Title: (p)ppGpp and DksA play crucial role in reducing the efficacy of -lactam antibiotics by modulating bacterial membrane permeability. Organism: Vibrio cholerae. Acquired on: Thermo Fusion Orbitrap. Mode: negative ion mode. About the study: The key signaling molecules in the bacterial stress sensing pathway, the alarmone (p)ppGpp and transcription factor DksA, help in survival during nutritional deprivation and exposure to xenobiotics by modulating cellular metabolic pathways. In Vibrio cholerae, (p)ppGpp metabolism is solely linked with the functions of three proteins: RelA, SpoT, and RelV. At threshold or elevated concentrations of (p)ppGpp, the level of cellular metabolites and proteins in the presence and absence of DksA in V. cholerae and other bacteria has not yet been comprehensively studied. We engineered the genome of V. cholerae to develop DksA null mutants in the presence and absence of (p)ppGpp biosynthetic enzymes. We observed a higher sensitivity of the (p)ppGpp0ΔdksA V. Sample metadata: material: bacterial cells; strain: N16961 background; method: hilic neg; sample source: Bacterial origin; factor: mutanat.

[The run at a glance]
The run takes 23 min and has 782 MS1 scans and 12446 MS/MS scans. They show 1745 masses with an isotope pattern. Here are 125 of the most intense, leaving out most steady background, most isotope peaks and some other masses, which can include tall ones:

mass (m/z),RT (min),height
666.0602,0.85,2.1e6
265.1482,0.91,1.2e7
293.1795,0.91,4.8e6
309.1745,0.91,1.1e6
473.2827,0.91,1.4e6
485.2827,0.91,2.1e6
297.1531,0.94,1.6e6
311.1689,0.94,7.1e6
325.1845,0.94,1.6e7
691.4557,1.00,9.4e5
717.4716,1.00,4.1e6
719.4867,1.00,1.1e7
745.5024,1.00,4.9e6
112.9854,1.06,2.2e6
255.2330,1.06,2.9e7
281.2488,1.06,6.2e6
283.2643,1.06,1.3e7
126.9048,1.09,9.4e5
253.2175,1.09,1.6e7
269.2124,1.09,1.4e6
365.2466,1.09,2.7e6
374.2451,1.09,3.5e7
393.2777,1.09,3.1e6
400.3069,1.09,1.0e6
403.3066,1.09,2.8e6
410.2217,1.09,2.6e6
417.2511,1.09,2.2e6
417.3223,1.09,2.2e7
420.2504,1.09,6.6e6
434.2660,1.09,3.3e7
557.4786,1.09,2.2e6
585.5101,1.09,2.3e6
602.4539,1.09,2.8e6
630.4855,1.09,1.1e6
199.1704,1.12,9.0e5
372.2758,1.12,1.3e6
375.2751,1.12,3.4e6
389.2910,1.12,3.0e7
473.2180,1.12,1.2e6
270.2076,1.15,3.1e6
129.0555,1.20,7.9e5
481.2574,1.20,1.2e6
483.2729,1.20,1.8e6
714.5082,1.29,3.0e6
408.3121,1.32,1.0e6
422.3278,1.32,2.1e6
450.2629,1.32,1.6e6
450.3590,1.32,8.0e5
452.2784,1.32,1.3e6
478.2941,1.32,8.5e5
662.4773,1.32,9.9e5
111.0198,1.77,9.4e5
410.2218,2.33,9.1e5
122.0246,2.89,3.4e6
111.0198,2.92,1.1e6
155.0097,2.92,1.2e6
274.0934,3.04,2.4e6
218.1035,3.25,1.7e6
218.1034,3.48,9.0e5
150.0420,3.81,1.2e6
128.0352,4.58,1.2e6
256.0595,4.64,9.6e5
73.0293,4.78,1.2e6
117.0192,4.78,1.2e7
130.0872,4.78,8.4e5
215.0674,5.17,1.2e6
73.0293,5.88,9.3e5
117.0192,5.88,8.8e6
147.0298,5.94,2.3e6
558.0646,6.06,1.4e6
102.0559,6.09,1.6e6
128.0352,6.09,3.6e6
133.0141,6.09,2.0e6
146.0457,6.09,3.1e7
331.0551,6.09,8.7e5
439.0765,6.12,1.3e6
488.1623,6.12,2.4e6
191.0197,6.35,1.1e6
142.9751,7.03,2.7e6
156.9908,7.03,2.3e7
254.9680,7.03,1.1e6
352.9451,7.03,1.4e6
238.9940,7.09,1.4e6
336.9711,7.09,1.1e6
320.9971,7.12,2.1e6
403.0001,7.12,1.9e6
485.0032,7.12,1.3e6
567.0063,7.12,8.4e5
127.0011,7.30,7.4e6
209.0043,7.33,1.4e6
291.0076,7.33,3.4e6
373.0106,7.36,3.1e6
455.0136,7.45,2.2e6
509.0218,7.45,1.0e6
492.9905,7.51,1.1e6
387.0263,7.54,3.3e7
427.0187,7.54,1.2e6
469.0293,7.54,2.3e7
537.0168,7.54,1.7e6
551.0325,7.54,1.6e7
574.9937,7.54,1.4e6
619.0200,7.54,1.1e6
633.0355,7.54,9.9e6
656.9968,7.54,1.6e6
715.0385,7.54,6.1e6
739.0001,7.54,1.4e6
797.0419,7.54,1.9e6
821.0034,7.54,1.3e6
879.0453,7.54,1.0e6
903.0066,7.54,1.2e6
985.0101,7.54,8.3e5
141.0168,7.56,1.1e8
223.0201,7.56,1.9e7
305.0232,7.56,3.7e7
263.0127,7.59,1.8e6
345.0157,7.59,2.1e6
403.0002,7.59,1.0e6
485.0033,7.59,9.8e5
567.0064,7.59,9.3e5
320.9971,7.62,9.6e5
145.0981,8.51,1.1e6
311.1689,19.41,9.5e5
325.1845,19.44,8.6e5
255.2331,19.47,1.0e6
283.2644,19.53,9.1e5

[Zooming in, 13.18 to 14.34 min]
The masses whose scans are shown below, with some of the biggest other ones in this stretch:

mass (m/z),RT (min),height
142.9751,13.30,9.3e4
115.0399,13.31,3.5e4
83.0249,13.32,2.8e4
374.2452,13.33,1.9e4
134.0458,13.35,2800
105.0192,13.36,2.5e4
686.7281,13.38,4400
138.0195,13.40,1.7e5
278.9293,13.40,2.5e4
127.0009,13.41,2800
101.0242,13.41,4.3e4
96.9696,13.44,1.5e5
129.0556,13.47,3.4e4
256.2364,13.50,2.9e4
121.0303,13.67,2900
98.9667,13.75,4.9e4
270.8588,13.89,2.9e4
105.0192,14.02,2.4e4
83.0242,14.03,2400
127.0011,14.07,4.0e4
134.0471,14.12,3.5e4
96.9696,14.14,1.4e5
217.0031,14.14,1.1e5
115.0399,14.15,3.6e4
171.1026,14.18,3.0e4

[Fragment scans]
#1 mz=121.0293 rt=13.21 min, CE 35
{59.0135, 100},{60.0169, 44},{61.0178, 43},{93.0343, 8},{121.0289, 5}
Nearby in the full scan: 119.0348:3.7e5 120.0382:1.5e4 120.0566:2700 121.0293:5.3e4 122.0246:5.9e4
Ion C7H5O2-, likely [M-H]- of C7H6O2; structure open.

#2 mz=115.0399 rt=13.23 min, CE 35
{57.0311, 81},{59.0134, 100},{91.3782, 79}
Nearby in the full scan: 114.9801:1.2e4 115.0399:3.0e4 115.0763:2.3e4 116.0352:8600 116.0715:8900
Ion formula C5H7O3-; adduct and structure open. A better scan would help confirm this. Much of the strong signal is not assigned to this ion. The spectrum may be mixed.

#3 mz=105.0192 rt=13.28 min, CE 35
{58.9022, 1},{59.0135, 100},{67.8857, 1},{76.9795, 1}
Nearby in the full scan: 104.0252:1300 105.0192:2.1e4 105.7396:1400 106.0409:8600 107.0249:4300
Ion formula probably C3H5O4-.
Peak assignments: 59.0135 = C2H3O2- (loss of CH2O2)

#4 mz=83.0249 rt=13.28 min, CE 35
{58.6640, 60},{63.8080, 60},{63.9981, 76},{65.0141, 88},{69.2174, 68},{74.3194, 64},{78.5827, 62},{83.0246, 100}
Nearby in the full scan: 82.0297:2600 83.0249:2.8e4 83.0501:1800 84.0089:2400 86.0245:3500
Ion formula probably C3H3N2O-. A better scan would help confirm this. Much of the strong signal is not assigned to this ion.

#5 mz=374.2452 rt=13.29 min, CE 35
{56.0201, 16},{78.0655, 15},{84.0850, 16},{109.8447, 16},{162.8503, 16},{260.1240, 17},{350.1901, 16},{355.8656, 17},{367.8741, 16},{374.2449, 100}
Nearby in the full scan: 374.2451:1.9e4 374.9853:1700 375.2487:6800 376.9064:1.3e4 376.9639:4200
Ion formula probably C21H32N3O3-. Another ion of the same compound would help confirm this. Much of the strong signal is not assigned to this ion.

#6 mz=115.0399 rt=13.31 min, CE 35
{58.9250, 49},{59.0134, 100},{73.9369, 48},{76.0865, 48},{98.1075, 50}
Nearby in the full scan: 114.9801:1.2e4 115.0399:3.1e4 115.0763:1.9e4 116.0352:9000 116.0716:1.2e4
Ion formula probably C5H7O3-. A better scan would help confirm this. Much of the strong signal is not assigned to this ion. The spectrum may be mixed.

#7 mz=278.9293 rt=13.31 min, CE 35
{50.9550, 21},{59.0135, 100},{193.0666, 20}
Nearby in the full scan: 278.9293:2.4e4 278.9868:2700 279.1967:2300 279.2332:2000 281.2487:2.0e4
Reads as salt cluster ion (C4H6O8ClNaK-). A better scan would help confirm this.

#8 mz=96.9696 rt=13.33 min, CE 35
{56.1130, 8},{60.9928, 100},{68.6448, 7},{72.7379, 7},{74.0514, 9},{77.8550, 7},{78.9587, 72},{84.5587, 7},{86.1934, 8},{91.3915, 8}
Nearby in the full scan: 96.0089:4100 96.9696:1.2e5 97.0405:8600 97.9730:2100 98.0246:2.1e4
Ion formula CH2ClO3-; adduct and structure open. A better scan would help confirm this.
Peak assignments: 60.9928 = CHO3- (loss of HCl) | 78.9587 = CClO2- (loss of H2O)

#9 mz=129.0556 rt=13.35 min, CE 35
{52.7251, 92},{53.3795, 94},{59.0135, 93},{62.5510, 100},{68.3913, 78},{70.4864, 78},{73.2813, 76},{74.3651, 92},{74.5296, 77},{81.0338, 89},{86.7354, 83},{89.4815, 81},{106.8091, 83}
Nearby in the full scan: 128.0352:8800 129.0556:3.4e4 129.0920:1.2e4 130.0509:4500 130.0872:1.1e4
Ion formula C6H9O3-; adduct and structure open. A better scan would help confirm this. Much of the strong signal is not assigned to this ion.

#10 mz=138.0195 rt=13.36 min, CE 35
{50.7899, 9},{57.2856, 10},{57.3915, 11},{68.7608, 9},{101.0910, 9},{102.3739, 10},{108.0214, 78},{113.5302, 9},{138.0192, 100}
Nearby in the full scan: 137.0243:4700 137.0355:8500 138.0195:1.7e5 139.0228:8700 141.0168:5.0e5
Ion C6H4NO3-, likely [M-H]- of C6H5NO3; structure open.

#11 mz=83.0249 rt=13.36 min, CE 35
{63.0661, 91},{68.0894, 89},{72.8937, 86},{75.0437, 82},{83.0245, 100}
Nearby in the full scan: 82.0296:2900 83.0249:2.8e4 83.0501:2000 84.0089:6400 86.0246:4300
Ion formula probably C3H3N2O-. A better scan would help confirm this. Much of the strong signal is not assigned to this ion.

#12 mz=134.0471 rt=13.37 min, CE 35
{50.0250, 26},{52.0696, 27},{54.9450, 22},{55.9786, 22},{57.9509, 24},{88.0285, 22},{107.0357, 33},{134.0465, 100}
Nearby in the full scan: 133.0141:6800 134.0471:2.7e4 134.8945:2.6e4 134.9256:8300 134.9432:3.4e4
Ion formula probably C5H4N5-. Much of the strong signal is not assigned to this ion.

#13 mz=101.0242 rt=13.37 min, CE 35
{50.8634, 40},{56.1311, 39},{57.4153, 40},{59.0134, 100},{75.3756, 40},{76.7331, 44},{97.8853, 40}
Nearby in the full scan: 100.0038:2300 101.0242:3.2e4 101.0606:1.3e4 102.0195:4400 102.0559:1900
Ion formula C4H5O3-; adduct and structure open. A better scan would help confirm this. Much of the strong signal is not assigned to this ion.

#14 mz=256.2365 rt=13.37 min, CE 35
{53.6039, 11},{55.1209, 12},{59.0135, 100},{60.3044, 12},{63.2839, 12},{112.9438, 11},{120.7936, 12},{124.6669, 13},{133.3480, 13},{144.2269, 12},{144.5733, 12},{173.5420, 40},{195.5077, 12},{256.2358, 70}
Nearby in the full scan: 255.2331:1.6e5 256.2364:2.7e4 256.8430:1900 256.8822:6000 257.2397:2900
Ion formula C16H31O2-; adduct and structure open. The selected precursor is its M+1 isotope peak.

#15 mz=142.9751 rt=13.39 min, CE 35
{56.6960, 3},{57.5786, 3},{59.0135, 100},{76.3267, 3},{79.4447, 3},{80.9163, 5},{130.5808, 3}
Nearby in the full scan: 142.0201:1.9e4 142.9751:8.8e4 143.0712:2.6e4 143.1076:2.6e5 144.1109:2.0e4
Ion formula probably C2H4ClO5-. Another ion of the same compound would help confirm this. The spectrum may be mixed.

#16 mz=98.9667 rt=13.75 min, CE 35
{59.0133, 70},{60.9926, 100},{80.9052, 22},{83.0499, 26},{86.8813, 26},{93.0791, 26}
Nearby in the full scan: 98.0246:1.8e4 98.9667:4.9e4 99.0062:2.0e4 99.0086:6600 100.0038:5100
No annotation.

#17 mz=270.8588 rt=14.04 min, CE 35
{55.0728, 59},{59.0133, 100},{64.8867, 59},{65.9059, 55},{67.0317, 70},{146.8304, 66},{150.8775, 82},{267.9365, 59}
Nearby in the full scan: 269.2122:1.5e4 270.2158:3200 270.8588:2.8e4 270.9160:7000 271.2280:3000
Likely inorganic or metal-containing ion.

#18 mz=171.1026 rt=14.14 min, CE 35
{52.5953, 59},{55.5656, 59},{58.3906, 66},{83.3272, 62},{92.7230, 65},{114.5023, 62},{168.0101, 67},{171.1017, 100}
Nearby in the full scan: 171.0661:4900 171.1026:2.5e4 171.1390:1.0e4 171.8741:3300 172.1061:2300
Ion formula probably C9H15O3-. A better scan would help confirm this. Much of the strong signal is not assigned to this ion.

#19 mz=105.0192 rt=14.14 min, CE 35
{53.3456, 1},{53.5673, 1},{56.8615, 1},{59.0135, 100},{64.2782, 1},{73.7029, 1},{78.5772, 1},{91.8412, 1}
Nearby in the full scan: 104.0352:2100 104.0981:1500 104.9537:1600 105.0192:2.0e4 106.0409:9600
Ion formula C3H5O4-; adduct and structure open. A better scan would help confirm this.
Peak assignments: 59.0135 = C2H3O2- (loss of CH2O2)

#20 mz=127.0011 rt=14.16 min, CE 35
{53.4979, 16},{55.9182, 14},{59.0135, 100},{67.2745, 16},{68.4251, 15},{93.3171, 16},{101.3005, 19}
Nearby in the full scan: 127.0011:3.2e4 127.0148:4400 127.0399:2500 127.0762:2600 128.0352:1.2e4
Ion formula probably C3H4NaO4-. Another ion of the same compound would help confirm this.
Peak assignments: 59.0135 = C2H3O2- (loss of CHNaO2)

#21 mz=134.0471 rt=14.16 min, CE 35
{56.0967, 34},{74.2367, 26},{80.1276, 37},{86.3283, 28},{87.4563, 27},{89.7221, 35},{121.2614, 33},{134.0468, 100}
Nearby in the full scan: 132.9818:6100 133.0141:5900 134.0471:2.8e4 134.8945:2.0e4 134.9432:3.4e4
Ion formula probably C5H4N5-. A better scan would help confirm this. Much of the strong signal is not assigned to this ion.

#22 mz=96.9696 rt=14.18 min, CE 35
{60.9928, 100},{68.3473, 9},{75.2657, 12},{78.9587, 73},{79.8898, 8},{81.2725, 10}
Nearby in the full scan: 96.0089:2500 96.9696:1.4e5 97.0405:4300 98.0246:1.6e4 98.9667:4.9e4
Ion formula probably CH2ClO3-. A better scan would help confirm this.
Peak assignments: 60.9928 = CHO3- (loss of HCl) | 78.9587 = CClO2- (loss of H2O)

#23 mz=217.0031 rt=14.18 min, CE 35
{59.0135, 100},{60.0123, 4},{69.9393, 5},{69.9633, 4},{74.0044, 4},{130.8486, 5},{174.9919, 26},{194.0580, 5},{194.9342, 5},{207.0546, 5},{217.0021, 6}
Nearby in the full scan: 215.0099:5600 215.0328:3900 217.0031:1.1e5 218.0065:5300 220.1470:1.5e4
Precursor loses C2H2O to 174.9919. Ranked ion formulas (unconfirmed): C4H11O6P2- 0.13.

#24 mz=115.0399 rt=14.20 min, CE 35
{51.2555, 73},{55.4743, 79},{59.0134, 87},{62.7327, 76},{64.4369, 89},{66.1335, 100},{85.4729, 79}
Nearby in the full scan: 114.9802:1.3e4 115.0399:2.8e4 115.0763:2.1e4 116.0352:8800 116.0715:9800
Ion formula C5H7O3-; adduct and structure open. A better scan would help confirm this. Much of the strong signal is not assigned to this ion. The spectrum may be mixed.

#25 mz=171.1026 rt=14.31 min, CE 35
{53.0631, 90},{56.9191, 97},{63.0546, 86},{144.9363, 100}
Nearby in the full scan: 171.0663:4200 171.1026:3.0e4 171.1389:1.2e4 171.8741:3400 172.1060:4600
Ion formula probably C9H15O3-. A better scan would help confirm this. Much of the strong signal is not assigned to this ion.

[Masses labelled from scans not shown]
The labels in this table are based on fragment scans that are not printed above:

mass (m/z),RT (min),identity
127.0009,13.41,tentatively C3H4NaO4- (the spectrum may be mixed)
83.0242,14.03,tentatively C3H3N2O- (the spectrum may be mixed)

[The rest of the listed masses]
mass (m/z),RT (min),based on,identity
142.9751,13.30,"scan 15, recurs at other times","tentatively C2H4ClO5- (the spectrum may be mixed) (perhaps background, or a peak's tail)"
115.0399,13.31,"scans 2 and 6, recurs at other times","probably C5H7O3- (the spectrum may be mixed) (perhaps background, or a peak's tail)"
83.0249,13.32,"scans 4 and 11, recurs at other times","tentatively C3H3N2O- (the spectrum may be mixed) (perhaps background, or a peak's tail)"
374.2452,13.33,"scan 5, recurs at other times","tentatively C21H32N3O3- (the spectrum may be mixed) (perhaps background, or a peak's tail)"
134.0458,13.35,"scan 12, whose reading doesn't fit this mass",unknown
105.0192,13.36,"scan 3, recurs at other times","tentatively C3H5O4- (perhaps background, or a peak's tail)"
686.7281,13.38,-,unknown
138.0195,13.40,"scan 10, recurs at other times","probably C6H5NO3 [M-H]- (perhaps background, or a peak's tail)"
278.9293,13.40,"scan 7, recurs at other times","probably a salt cluster ion (perhaps background, or a peak's tail)"
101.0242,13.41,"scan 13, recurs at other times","probably C4H5O3- (the spectrum may be mixed) (perhaps background, or a peak's tail)"
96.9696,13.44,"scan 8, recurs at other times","probably CH2ClO3- (perhaps background, or a peak's tail)"
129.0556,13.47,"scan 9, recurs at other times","probably C6H9O3- (the spectrum may be mixed) (perhaps background, or a peak's tail)"
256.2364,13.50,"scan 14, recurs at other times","perhaps an isotope peak of C16H31O2- (perhaps background, or a peak's tail)"
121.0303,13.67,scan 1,probably C7H6O2 [M-H]-
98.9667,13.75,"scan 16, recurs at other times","unknown (perhaps background, or a peak's tail)"
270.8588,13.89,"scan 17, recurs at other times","probably an inorganic or metal-containing ion (perhaps background, or a peak's tail)"
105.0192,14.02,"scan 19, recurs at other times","probably C3H5O4- (perhaps background, or a peak's tail)"
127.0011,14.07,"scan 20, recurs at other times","tentatively C3H4NaO4- (perhaps background, or a peak's tail)"
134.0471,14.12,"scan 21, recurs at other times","tentatively C5H4N5- (the spectrum may be mixed) (perhaps background, or a peak's tail)"
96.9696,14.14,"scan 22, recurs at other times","tentatively CH2ClO3- (perhaps background, or a peak's tail)"
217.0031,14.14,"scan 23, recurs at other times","unknown (perhaps background, or a peak's tail)"
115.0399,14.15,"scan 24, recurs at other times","probably C5H7O3- (the spectrum may be mixed) (perhaps background, or a peak's tail)"
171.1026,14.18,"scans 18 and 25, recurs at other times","tentatively C9H15O3- (the spectrum may be mixed) (perhaps background, or a peak's tail)"